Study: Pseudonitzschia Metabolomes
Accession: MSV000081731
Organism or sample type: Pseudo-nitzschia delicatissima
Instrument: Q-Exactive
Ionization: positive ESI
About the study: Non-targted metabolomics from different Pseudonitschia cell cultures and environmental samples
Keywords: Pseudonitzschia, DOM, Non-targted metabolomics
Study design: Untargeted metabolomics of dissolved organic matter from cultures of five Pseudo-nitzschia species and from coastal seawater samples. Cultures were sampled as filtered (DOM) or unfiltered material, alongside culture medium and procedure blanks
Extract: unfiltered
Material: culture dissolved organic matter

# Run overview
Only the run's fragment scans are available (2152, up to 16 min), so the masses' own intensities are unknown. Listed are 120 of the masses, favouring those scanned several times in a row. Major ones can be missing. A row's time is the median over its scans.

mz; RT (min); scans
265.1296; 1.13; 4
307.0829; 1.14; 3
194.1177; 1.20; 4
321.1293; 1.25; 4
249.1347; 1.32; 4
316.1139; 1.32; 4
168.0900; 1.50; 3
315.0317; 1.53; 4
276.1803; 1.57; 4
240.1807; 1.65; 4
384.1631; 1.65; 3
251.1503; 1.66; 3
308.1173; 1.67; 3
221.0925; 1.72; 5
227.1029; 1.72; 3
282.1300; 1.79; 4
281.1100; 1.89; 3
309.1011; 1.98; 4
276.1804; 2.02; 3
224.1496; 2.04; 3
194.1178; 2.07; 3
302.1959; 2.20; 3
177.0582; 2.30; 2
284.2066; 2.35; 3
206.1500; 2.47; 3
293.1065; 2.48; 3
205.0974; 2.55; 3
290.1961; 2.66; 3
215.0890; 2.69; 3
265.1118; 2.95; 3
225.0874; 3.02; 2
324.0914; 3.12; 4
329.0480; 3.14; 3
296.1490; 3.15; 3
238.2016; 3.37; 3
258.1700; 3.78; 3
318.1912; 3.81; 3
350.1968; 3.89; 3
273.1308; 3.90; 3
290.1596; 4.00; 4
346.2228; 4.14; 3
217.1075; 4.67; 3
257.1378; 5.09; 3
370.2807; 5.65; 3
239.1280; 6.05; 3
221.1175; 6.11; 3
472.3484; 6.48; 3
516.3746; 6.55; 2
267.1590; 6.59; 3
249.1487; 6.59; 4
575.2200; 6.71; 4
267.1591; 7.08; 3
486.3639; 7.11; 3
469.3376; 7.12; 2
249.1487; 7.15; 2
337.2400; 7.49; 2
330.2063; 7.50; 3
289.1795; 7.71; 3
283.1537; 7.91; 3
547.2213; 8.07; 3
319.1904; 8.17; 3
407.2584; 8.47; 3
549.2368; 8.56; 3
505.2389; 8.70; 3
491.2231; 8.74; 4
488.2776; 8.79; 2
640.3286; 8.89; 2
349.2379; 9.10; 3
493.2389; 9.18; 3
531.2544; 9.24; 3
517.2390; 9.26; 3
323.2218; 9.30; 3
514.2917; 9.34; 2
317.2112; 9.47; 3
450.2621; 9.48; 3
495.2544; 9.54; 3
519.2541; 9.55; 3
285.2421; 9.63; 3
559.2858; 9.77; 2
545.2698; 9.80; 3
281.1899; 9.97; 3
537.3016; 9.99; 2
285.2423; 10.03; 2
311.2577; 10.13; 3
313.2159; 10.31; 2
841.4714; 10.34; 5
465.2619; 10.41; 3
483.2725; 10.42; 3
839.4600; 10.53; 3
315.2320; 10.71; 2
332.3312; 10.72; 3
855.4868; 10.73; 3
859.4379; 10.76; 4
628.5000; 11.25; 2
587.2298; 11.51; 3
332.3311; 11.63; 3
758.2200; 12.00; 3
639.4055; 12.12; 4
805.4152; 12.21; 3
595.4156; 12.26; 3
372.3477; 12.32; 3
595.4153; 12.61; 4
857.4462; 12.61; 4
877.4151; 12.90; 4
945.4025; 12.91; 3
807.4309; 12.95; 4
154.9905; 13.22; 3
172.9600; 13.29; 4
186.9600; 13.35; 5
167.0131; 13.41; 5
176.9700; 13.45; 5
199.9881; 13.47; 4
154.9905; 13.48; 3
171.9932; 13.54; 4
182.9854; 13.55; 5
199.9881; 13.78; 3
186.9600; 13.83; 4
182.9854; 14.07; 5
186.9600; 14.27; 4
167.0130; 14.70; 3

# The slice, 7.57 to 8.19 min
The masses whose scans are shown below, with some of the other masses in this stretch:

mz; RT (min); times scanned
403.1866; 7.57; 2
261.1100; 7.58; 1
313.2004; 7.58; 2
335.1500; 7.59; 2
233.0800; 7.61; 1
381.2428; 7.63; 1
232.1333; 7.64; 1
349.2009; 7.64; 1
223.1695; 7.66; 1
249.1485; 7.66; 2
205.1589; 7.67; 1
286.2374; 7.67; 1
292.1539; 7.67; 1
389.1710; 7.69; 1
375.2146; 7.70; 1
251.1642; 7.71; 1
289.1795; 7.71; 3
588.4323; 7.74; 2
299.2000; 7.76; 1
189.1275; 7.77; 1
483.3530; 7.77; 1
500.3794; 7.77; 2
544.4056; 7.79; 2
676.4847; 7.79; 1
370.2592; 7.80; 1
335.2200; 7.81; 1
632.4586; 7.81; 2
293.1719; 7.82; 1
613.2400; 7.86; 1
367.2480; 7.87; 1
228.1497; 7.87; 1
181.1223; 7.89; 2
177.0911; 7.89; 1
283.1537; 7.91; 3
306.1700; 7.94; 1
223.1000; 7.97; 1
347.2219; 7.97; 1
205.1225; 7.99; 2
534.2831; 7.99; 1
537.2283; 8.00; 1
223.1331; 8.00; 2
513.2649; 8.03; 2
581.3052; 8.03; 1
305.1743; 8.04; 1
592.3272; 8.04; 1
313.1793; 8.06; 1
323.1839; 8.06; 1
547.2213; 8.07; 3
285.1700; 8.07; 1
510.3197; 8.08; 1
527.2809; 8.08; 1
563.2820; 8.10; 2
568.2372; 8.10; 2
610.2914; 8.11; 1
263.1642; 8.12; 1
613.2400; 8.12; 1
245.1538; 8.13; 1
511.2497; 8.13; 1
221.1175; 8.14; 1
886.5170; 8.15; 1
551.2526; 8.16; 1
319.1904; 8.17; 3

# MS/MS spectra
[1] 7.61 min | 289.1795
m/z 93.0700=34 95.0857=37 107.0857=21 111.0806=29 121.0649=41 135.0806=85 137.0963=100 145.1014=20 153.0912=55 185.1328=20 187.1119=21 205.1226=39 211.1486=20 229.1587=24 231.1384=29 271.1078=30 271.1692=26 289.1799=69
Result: Composition C18H25O3+; not identified further. Estimated probability 1.00.
Peaks:
  93.0700 C7H9+
  95.0857 C7H11+
  107.0857 C8H11+
  111.0806 C7H11O+
  121.0649 C8H9O+
  135.0806 C9H11O+
  137.0963 C9H13O+
  145.1014 C11H13+
  153.0912 C9H13O2+
  185.1328 C14H17+
  187.1119 C13H15O+
  205.1226 C13H17O2+ (C5H8O lost)
  211.1486 C16H19+ (C2H6O3 lost)
  229.1587 C16H21O+ (C2H4O2 lost)
  231.1384 C15H19O2+ (C3H6O lost)
  271.1692 C18H23O2+ (H2O lost)
  289.1799 C18H25O3+ (precursor)

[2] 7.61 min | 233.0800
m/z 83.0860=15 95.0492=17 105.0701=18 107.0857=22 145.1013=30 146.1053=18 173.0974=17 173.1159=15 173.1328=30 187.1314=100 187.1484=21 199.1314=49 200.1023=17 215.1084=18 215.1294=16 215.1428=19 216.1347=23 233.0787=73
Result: Low-mass fragments fit 145.1013 C11H13+, 107.0857 C8H11+, 105.0701 C8H9+, 95.0492 C6H7O+, 83.0860 C6H11+.

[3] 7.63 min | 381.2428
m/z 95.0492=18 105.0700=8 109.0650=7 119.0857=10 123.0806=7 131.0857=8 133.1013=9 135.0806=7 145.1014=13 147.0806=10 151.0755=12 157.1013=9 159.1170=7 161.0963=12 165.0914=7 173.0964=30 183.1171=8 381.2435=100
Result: Composition C25H33O3+; not identified further. Estimated probability 0.96.
Peaks:
  95.0492 C6H7O+
  105.0700 C8H9+
  109.0650 C7H9O+
  119.0857 C9H11+
  123.0806 C8H11O+
  131.0857 C10H11+
  133.1013 C10H13+
  135.0806 C9H11O+
  145.1014 C11H13+
  147.0806 C10H11O+
  151.0755 C9H11O2+
  157.1013 C12H13+
  159.1170 C12H15+
  161.0963 C11H13O+
  165.0914 C10H13O2+
  173.0964 C12H13O+
  183.1171 C14H15+
  381.2435 C25H33O3+ (precursor)

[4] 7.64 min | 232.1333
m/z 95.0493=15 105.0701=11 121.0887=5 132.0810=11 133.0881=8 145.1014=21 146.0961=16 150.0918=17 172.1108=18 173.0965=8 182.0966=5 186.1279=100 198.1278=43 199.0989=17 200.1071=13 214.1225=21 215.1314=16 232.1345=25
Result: Ion C14H18NO2+, likely [M+H]+ of C14H17NO2; structure open. Estimated probability 0.83.
Peaks:
  95.0493 C6H7O+
  105.0701 C8H9+
  132.0810 C9H10N+
  145.1014 C11H13+ (C3H5NO2 lost)
  146.0961 C10H12N+ (C4H6O2 lost)
  150.0918 C9H12NO+ (C5H6O lost)
  173.0965 C12H13O+ (C2H5NO lost)
  182.0966 C13H12N+
  186.1279 C13H16N+ (CH2O2 lost)
  199.0989 C13H13NO+•
  200.1071 C13H14NO+ (CH4O lost)
  214.1225 C14H16NO+ (H2O lost)
  215.1314 C14H17NO+•
  232.1345 C14H18NO2+ (precursor)

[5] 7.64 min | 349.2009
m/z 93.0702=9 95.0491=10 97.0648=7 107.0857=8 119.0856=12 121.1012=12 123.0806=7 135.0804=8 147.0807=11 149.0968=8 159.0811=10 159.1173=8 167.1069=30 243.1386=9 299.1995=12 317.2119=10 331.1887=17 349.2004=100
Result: Composition C20H29O5+; not identified further. Estimated probability 1.00.
Peaks:
  93.0702 C7H9+
  95.0491 C6H7O+
  97.0648 C6H9O+
  107.0857 C8H11+
  119.0856 C9H11+
  121.1012 C9H13+
  123.0806 C8H11O+
  135.0804 C9H11O+
  147.0807 C10H11O+
  149.0968 C10H13O+
  159.0811 C11H11O+
  159.1173 C12H15+
  167.1069 C10H15O2+
  243.1386 C16H19O2+
  349.2004 C20H29O5+ (precursor)

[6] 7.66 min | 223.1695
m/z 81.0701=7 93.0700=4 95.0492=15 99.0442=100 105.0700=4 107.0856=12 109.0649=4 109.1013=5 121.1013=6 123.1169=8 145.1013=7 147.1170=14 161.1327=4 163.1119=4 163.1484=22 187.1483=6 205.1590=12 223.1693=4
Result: Composition C14H23O2+; not identified further. Estimated probability 1.00.
Peaks:
  81.0701 C6H9+
  93.0700 C7H9+
  95.0492 C6H7O+
  99.0442 C5H7O2+
  107.0856 C8H11+
  109.1013 C8H13+
  121.1013 C9H13+
  123.1169 C9H15+
  145.1013 C11H13+
  147.1170 C11H15+ (C3H8O2 lost)
  163.1119 C11H15O+ (C3H8O lost)
  163.1484 C12H19+ (C2H4O2 lost)
  187.1483 C14H19+ (2 H2O lost)
  205.1590 C14H21O+ (H2O lost)
  223.1693 C14H23O2+ (precursor)

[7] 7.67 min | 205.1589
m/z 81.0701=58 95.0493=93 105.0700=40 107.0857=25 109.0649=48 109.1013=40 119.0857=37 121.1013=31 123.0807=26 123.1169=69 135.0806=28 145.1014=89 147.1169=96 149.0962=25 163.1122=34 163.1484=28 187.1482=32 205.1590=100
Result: Composition C14H21O+; not identified further. Estimated probability 1.00.
Peaks:
  81.0701 C6H9+
  95.0493 C6H7O+
  105.0700 C8H9+
  107.0857 C8H11+ (C6H10O lost)
  109.0649 C7H9O+ (C7H12 lost)
  109.1013 C8H13+ (C6H8O lost)
  119.0857 C9H11+ (C5H10O lost)
  121.1013 C9H13+ (C5H8O lost)
  123.0807 C8H11O+ (C6H10 lost)
  123.1169 C9H15+ (C5H6O lost)
  135.0806 C9H11O+ (C5H10 lost)
  145.1014 C11H13+ (C3H8O lost)
  147.1169 C11H15+ (C3H6O lost)
  149.0962 C10H13O+ (C4H8 lost)
  163.1122 C11H15O+ (C3H6 lost)
  163.1484 C12H19+ (C2H2O lost)
  187.1482 C14H19+ (H2O lost)
  205.1590 C14H21O+ (precursor)

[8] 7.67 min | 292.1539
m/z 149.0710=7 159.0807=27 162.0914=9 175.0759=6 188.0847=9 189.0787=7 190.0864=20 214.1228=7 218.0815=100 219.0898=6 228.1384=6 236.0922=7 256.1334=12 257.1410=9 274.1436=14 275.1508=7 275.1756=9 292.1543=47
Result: Ion formula probably C16H22NO4+. Estimated probability 0.77.
Peaks:
  159.0807 C11H11O+
  162.0914 C10H12NO+
  175.0759 C11H11O2+
  190.0864 C11H12NO2+
  214.1228 C14H16NO+ (C2H6O3 lost)
  218.0815 C12H12NO3+ (C4H10O lost)
  228.1384 C15H18NO+ (CH2O2 + H2O lost)
  236.0922 C12H14NO4+ (C4H8 lost)
  256.1334 C16H18NO2+ (2 H2O lost)
  274.1436 C16H20NO3+ (H2O lost)
  292.1543 C16H22NO4+ (precursor)

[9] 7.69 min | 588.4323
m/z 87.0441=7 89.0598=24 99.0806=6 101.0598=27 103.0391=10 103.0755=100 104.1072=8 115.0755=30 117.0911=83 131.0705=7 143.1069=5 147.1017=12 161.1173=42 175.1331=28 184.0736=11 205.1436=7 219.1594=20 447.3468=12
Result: Ion C28H62NO11+, likely [M+NH4]+ of C28H58O11; structure open. Estimated probability 0.95.
Peaks:
  87.0441 C4H7O2+
  89.0598 C4H9O2+
  99.0806 C6H11O+
  101.0598 C5H9O2+
  103.0391 C4H7O3+
  103.0755 C5H11O2+
  115.0755 C6H11O2+
  117.0911 C6H13O2+
  131.0705 C6H11O3+
  143.1069 C8H15O2+
  147.1017 C7H15O3+
  161.1173 C8H17O3+
  175.1331 C9H19O3+
  205.1436 C10H21O4+
  219.1594 C11H23O4+

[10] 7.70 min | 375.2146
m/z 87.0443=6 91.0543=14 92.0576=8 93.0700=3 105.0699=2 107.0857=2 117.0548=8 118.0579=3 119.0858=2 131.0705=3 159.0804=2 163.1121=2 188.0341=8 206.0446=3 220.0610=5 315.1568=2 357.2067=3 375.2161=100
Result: Ion C20H32NaO5+, likely [M+Na]+ of C20H32O5; structure open. Estimated probability 0.78.
Peaks:
  87.0443 C4H7O2+
  91.0543 C7H7+
  93.0700 C7H9+
  105.0699 C8H9+
  107.0857 C8H11+
  117.0548 C5H9O3+
  119.0858 C9H11+
  131.0705 C6H11O3+
  159.0804 C11H11O+
  163.1121 C11H15O+
  315.1568 C17H24NaO4+ (C3H8O lost)
  375.2161 C20H32NaO5+ (precursor)
Ranked candidates for C20H32O5 [M+Na]+:
  PGI2, CCCCCC(O)C=CC1C(O)CC2OC(=CCCCC(=O)O)CC21: 14%
  Thromboxane A2, CCCCCC(O)C=CC1OC2CC(O2)C1CC=CCCCC(=O)O: 4%
  not listed: 82%

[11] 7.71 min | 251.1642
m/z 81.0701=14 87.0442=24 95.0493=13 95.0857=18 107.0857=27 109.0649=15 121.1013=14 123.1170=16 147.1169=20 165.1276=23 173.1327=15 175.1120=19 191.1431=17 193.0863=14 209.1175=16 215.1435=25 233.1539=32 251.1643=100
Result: Composition C15H23O3+; not identified further. Estimated probability 1.00.
Peaks:
  81.0701 C6H9+
  87.0442 C4H7O2+
  95.0493 C6H7O+
  95.0857 C7H11+
  107.0857 C8H11+
  109.0649 C7H9O+
  121.1013 C9H13+
  123.1170 C9H15+
  147.1169 C11H15+
  165.1276 C11H17O+ (C4H6O2 lost)
  173.1327 C13H17+ (C2H6O3 lost)
  175.1120 C12H15O+ (C3H8O2 lost)
  191.1431 C13H19O+ (C2H4O2 lost)
  193.0863 C11H13O3+ (C4H10 lost)
  209.1175 C12H17O3+ (C3H6 lost)
  215.1435 C15H19O+ (2 H2O lost)
  233.1539 C15H21O2+ (H2O lost)
  251.1643 C15H23O3+ (precursor)

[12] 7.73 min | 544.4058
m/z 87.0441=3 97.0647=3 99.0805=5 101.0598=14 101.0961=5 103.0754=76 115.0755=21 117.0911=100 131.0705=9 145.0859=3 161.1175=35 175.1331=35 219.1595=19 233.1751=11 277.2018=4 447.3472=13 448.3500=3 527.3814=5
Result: Ion C26H58NO10+, likely [M+NH4]+ of C26H54O10; structure open. Estimated probability 0.99.
Peaks:
  99.0805 C6H11O+
  101.0598 C5H9O2+
  101.0961 C6H13O+
  103.0754 C5H11O2+
  115.0755 C6H11O2+
  117.0911 C6H13O2+
  131.0705 C6H11O3+
  161.1175 C8H17O3+
  175.1331 C9H19O3+
  219.1595 C11H23O4+
  233.1751 C12H25O4+
  277.2018 C14H29O5+
  527.3814 C26H55O10+ (NH3 lost)
Ranked candidates for C26H54O10 [M+NH4]+:
  CC(O)COC(C)COC(C)COC(C)COC(C)COC(C)COC(C)COC(C)COCCO (in silico): 15%
  CCOCC(O)COC(C)COC(C)COC(C)COC(C)COC(C)COC(C)COC(C)CO: 5%
  CC(CO)OCC(C)OCC(C)OCC(C)OCC(C)OCC(C)OCC(C)OCC(C)OCCO (in silico): 5%
  not listed: 75%

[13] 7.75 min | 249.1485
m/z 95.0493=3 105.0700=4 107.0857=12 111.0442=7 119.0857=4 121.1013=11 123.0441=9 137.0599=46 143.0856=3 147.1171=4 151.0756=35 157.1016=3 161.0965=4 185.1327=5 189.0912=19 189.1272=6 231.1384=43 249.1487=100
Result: Ion C15H21O3+, likely [M+H]+ of C15H20O3; structure open. Estimated probability 0.97.
Peaks:
  95.0493 C6H7O+
  105.0700 C8H9+
  107.0857 C8H11+
  111.0442 C6H7O2+
  119.0857 C9H11+
  121.1013 C9H13+
  123.0441 C7H7O2+
  137.0599 C8H9O2+
  143.0856 C11H11+
  147.1171 C11H15+
  151.0756 C9H11O2+ (C6H10O lost)
  157.1016 C12H13+ (C3H8O3 lost)
  161.0965 C11H13O+ (C4H8O2 lost)
  185.1327 C14H17+ (CH2O2 + H2O lost)
  189.0912 C12H13O2+ (C3H8O lost)
  189.1272 C13H17O+ (C2H4O2 lost)
  231.1384 C15H19O2+ (H2O lost)
  249.1487 C15H21O3+ (precursor)

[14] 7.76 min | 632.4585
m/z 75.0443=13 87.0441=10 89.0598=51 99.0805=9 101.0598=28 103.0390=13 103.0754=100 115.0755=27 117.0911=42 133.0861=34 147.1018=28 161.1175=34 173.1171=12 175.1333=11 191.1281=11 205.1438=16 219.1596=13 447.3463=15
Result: Ion C30H66NO12+, likely [M+NH4]+ of C30H62O12; structure open. Estimated probability 0.99. Likely class: Organooxygen compounds.
Peaks:
  75.0443 C3H7O2+
  87.0441 C4H7O2+
  89.0598 C4H9O2+
  99.0805 C6H11O+
  101.0598 C5H9O2+
  103.0390 C4H7O3+
  103.0754 C5H11O2+
  115.0755 C6H11O2+
  117.0911 C6H13O2+
  133.0861 C6H13O3+
  147.1018 C7H15O3+
  161.1175 C8H17O3+
  173.1171 C9H17O3+
  175.1333 C9H19O3+
  191.1281 C9H19O4+
  205.1438 C10H21O4+
  219.1596 C11H23O4+

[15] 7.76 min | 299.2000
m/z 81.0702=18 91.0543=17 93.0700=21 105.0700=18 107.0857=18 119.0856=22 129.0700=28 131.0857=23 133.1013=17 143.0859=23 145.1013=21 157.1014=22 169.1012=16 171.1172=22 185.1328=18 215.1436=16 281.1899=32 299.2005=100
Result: Composition C20H27O2+; not identified further. Estimated probability 1.00.
Peaks:
  81.0702 C6H9+
  91.0543 C7H7+
  93.0700 C7H9+
  105.0700 C8H9+
  107.0857 C8H11+
  119.0856 C9H11+
  129.0700 C10H9+
  131.0857 C10H11+
  133.1013 C10H13+
  143.0859 C11H11+
  145.1013 C11H13+
  157.1014 C12H13+
  169.1012 C13H13+
  171.1172 C13H15+
  185.1328 C14H17+
  215.1436 C15H19O+ (C5H8O lost)
  281.1899 C20H25O+ (H2O lost)
  299.2005 C20H27O2+ (precursor)

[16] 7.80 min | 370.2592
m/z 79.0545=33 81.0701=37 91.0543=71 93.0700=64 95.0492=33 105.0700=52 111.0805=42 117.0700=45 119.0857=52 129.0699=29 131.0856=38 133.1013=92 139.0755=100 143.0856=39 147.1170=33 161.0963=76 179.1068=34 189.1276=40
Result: Composition C20H36NO5+; not identified further. Estimated probability 1.00.
Peaks:
  79.0545 C6H7+
  81.0701 C6H9+
  91.0543 C7H7+
  93.0700 C7H9+
  95.0492 C6H7O+
  105.0700 C8H9+
  111.0805 C7H11O+
  117.0700 C9H9+
  119.0857 C9H11+
  129.0699 C10H9+
  131.0856 C10H11+
  133.1013 C10H13+
  139.0755 C8H11O2+
  143.0856 C11H11+
  147.1170 C11H15+
  161.0963 C11H13O+
  179.1068 C11H15O2+
  189.1276 C13H17O+

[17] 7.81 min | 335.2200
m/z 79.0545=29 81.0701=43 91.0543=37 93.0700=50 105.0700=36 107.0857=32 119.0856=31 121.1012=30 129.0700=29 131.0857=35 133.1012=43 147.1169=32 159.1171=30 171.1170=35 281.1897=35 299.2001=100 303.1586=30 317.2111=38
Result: Composition C20H31O4+; not identified further. Estimated probability 1.00.
Peaks:
  79.0545 C6H7+
  81.0701 C6H9+
  91.0543 C7H7+
  93.0700 C7H9+
  105.0700 C8H9+
  107.0857 C8H11+
  119.0856 C9H11+
  121.1012 C9H13+
  129.0700 C10H9+
  131.0857 C10H11+
  133.1012 C10H13+
  147.1169 C11H15+
  159.1171 C12H15+
  171.1170 C13H15+
  281.1897 C20H25O+ (3 H2O lost)
  299.2001 C20H27O2+ (2 H2O lost)
  317.2111 C20H29O3+ (H2O lost)

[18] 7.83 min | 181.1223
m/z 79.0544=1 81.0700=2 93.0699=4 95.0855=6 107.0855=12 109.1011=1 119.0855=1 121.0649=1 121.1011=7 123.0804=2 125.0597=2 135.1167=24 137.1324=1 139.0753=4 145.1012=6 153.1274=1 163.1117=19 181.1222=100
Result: Putatively Dihydroactinidiolide (C11H16O2, [M+H]+): CC1(C)CCCC2(C)OC(=O)C=C12.
Peaks:
  79.0544 C6H7+
  81.0700 C6H9+
  93.0699 C7H9+ (C4H8O2 lost)
  95.0855 C7H11+ (C4H6O2 lost)
  107.0855 C8H11+ (C3H6O2 lost)
  109.1011 C8H13+ (C3H4O2 lost)
  119.0855 C9H11+ (C2H6O2 lost)
  121.0649 C8H9O+ (C3H8O lost)
  121.1011 C9H13+ (C2H4O2 lost)
  123.0804 C8H11O+ (C3H6O lost)
  125.0597 C7H9O2+ (C4H8 lost)
  135.1167 C10H15+ (CH2O2 lost)
  137.1324 C10H17+ (CO2 lost)
  139.0753 C8H11O2+ (C3H6 lost)
  145.1012 C11H13+ (2 H2O lost)
  153.1274 C10H17O+ (CO lost)
  163.1117 C11H15O+ (H2O lost)
  181.1222 C11H17O2+ (precursor)

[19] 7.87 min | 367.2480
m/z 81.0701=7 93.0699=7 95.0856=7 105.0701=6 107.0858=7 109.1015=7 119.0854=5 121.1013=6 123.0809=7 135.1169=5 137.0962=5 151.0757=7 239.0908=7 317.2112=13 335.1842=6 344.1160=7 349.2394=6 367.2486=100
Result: Composition C21H35O5+; not identified further. Estimated probability 0.99.
Peaks:
  81.0701 C6H9+
  93.0699 C7H9+
  95.0856 C7H11+
  105.0701 C8H9+
  107.0858 C8H11+
  109.1015 C8H13+
  119.0854 C9H11+
  121.1013 C9H13+
  123.0809 C8H11O+
  135.1169 C10H15+
  137.0962 C9H13O+
  151.0757 C9H11O2+
  239.0908 C12H15O5+
  317.2112 C20H29O3+
  367.2486 C21H35O5+ (precursor)

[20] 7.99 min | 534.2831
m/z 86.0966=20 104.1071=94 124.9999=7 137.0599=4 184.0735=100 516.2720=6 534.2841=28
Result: Ranked ion formulas (unconfirmed): C25H45NO9P+ 0.79; C30H41NNaO6+ 0.14. The first would be C25H44NO9P as [M+H]+. Under C25H45NO9P+: assigned product ions: 516.2720 C25H43NO8P+, 184.0735 C5H15NO4P+, 124.9999 C2H6O4P+, 104.1071 C5H14NO+, 86.0966 C5H12N+.

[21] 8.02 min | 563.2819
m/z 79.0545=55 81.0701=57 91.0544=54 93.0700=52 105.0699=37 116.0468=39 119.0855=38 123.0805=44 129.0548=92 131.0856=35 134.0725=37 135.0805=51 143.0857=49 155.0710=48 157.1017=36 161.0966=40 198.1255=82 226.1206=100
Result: Ion C25H43N2O12+, likely [M+NH4]+ of C25H39NO12; structure open. This ion alone may not settle the call. Estimated probability 0.78.
Peaks:
  79.0545 C6H7+
  81.0701 C6H9+
  91.0544 C7H7+
  93.0700 C7H9+
  105.0699 C8H9+
  119.0855 C9H11+
  123.0805 C8H11O+
  129.0548 C6H9O3+
  131.0856 C10H11+
  134.0725 C9H10O+•
  135.0805 C9H11O+
  143.0857 C11H11+
  155.0710 C8H11O3+
  157.1017 C12H13+
  161.0966 C11H13O+
  226.1206 C12H18O4+•

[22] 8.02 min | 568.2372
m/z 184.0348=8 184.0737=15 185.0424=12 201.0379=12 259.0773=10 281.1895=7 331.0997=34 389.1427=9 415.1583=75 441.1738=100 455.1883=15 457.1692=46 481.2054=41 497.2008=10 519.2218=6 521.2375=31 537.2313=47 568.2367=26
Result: Appears at about the same time as scan 21, and together they fit one molecule, C25H39NO12, as [M+NH4]+ there and [M+Na]+ here. That would make the ion C25H39NNaO12+.
Peaks:
  185.0424 C6H10NaO5+
  201.0379 C6H10NaO6+
  281.1895 C20H25O+
  331.0997 C12H20NaO9+
  389.1427 C15H26NaO10+
  415.1583 C17H28NaO10+
  441.1738 C19H30NaO10+
  455.1883 C20H32NaO10+
  457.1692 C19H30NaO11+
  481.2054 C22H34NaO10+ (C3H5NO2 lost)
  568.2367 C25H39NNaO12+ (precursor)

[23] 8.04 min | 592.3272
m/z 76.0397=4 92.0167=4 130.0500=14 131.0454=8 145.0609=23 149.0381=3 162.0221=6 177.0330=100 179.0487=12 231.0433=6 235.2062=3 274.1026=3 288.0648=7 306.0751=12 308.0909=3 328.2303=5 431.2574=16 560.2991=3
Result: Low-mass fragments fit 145.0609 C5H9N2O3+, 130.0500 C5H8NO3+.

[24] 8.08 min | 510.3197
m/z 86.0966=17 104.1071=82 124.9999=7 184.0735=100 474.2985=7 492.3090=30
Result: Tentatively the lipid LPC 16:1;O (C24H48NO8P, [M+H]+). Estimated probability 0.95.
Peaks:
  86.0966 C5H12N+
  104.1071 C5H14NO+
  124.9999 C2H6O4P+
  184.0735 C5H15NO4P+
  474.2985 C24H45NO6P+ (2 H2O lost)
  492.3090 C24H47NO7P+ (H2O lost)

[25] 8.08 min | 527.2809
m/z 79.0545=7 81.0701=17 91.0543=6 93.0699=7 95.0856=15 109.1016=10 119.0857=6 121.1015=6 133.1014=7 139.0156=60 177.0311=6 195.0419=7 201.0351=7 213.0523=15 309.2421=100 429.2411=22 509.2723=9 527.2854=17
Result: Low-mass fragments fit 133.1014 C10H13+, 121.1015 C9H13+, 119.0857 C9H11+, 109.1016 C8H13+, 95.0856 C7H11+, 93.0699 C7H9+, 91.0543 C7H7+, 81.0701 C6H9+, 79.0545 C6H7+. Ranked ion formulas (unconfirmed): C24H48O8PS+ 0.08.

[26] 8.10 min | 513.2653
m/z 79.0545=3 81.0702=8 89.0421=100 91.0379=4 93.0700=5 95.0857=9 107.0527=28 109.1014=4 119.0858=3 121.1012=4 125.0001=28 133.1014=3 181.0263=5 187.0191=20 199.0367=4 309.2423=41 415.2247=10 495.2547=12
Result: Precursor loses H2O to 495.2547. Low-mass fragments fit 95.0857 C7H11+, 93.0700 C7H9+, 81.0702 C6H9+. Ranked ion formulas (unconfirmed): C23H46O8PS+ 0.11.

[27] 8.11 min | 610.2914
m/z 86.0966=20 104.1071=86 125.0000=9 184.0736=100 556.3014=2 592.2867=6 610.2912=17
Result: Low-mass fragments fit 104.1071 C5H14NO+, 86.0966 C5H12N+. Commonly read as 104.1071 (choline), though other structures fit.

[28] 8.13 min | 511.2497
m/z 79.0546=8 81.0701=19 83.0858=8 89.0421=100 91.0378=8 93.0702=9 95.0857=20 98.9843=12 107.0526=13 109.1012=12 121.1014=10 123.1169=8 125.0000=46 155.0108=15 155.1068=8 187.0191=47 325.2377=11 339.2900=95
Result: Ranked ion formulas (unconfirmed): C23H44O8PS+ 0.80. The first would be C23H43O8PS as [M+H]+. Under C23H44O8PS+: assigned product ions: 339.2900 C21H39O3+, 325.2377 C19H33O4+, 155.1068 C9H15O2+, 155.0108 C3H8O5P+, 125.0000 C2H6O4P+, 123.1169 C9H15+, 121.1014 C9H13+, 109.1012 C8H13+, 107.0526 C4H11OS+, 98.9843 H4O4P+, 95.0857 C7H11+, 93.0702 C7H9+, 89.0421 C4H9S+, 83.0858 C6H11+, 81.0701 C6H9+, 79.0546 C6H7+.

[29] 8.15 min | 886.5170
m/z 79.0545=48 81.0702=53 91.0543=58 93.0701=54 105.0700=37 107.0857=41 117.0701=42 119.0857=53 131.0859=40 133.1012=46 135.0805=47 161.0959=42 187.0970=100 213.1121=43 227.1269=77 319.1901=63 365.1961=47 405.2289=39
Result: Ion formula probably C45H76NO16+. Estimated probability 0.65.
Peaks:
  79.0545 C6H7+
  81.0702 C6H9+
  91.0543 C7H7+
  93.0701 C7H9+
  105.0700 C8H9+
  107.0857 C8H11+
  117.0701 C9H9+
  119.0857 C9H11+
  131.0859 C10H11+
  133.1012 C10H13+
  135.0805 C9H11O+
  161.0959 C11H13O+
  187.0970 C9H15O4+
  213.1121 C11H17O4+
  319.1901 C19H27O4+
  365.1961 C20H29O6+
  405.2289 C23H33O6+

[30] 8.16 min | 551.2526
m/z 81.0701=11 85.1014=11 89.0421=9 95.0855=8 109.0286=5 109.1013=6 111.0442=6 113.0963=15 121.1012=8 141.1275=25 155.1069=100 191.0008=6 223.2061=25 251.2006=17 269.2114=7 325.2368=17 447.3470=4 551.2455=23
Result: Low-mass fragments fit 155.1069 C9H15O2+, 141.1275 C9H17O+, 121.1012 C9H13+, 113.0963 C7H13O+, 111.0442 C6H7O2+, 109.1013 C8H13+, 95.0855 C7H11+, 85.1014 C6H13+, 81.0701 C6H9+. Ranked ion formulas (unconfirmed): C25H43O11S+ 0.11.

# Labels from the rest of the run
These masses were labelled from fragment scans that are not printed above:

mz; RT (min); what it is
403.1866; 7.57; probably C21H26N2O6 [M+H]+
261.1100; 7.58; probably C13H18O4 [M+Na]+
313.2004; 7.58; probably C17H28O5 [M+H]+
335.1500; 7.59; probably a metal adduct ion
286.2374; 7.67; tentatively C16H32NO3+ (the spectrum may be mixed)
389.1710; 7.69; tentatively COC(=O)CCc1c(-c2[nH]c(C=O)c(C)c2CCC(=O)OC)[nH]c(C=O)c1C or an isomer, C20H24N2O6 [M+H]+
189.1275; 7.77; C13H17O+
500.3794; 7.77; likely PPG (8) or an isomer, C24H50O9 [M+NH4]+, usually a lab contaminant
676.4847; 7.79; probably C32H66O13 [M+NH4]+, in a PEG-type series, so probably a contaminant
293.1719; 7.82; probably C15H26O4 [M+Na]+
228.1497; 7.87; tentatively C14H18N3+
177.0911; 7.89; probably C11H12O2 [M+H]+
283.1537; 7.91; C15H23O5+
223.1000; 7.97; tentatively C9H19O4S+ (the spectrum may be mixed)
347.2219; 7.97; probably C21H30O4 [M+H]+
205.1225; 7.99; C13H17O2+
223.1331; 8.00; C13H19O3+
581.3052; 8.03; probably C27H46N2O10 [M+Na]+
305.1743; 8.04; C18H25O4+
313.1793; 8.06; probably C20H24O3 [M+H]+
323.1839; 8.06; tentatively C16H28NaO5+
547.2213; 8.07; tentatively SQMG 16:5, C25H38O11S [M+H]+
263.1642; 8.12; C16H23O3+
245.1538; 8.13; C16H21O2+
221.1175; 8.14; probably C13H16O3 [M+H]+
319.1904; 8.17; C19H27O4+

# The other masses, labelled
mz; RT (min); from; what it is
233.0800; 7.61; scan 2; no label
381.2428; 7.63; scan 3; C25H33O3+
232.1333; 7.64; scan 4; probably C14H17NO2 [M+H]+
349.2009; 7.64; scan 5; C20H29O5+
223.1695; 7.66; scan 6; C14H23O2+
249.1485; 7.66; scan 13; probably C15H20O3 [M+H]+
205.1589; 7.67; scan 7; C14H21O+
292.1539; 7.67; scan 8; tentatively C16H22NO4+
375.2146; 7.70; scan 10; probably C20H32O5 [M+Na]+
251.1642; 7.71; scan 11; C15H23O3+
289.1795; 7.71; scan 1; C18H25O3+
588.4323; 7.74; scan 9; probably C28H58O11 [M+NH4]+, in a PEG-type series, so probably a contaminant
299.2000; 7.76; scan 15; C20H27O2+
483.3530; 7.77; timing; probably [M+H]+ of the molecule that gives 500.3794 (likely PPG (8) or an isomer), usually a lab contaminant
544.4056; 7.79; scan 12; probably C26H54O10 [M+NH4]+, in a PEG-type series, so probably a contaminant
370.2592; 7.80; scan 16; C20H36NO5+
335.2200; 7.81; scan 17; C20H31O4+
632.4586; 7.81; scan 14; probably C30H62O12 [M+NH4]+, in a PEG-type series, so probably a contaminant
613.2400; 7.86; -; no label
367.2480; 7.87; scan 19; C21H35O5+
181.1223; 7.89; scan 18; putatively Dihydroactinidiolide, C11H16O2 [M+H]+
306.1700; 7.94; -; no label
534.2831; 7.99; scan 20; no label
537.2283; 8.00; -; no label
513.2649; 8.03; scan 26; no label
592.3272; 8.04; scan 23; no label
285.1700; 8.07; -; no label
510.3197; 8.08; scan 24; tentatively LPC 16:1;O, C24H48NO8P [M+H]+
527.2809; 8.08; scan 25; no label
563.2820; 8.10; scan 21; probably C25H39NO12 [M+NH4]+
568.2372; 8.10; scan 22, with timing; probably [M+Na]+ of the molecule that gives 563.2820 (C25H39NO12)
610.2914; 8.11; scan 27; no label
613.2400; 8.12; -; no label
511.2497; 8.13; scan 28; no label
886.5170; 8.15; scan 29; tentatively C45H76NO16+
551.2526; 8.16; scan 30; no label

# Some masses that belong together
- At 7.77 min, 2 masses probably come from one molecule, likely PPG (8) or an isomer (C24H50O9), usually a lab contaminant: 500.3794 [M+NH4]+ and 483.3530 [M+H]+.
- At 8.10 min, 2 masses probably come from one molecule, C25H39NO12: 563.2820 [M+NH4]+ and 568.2372 [M+Na]+.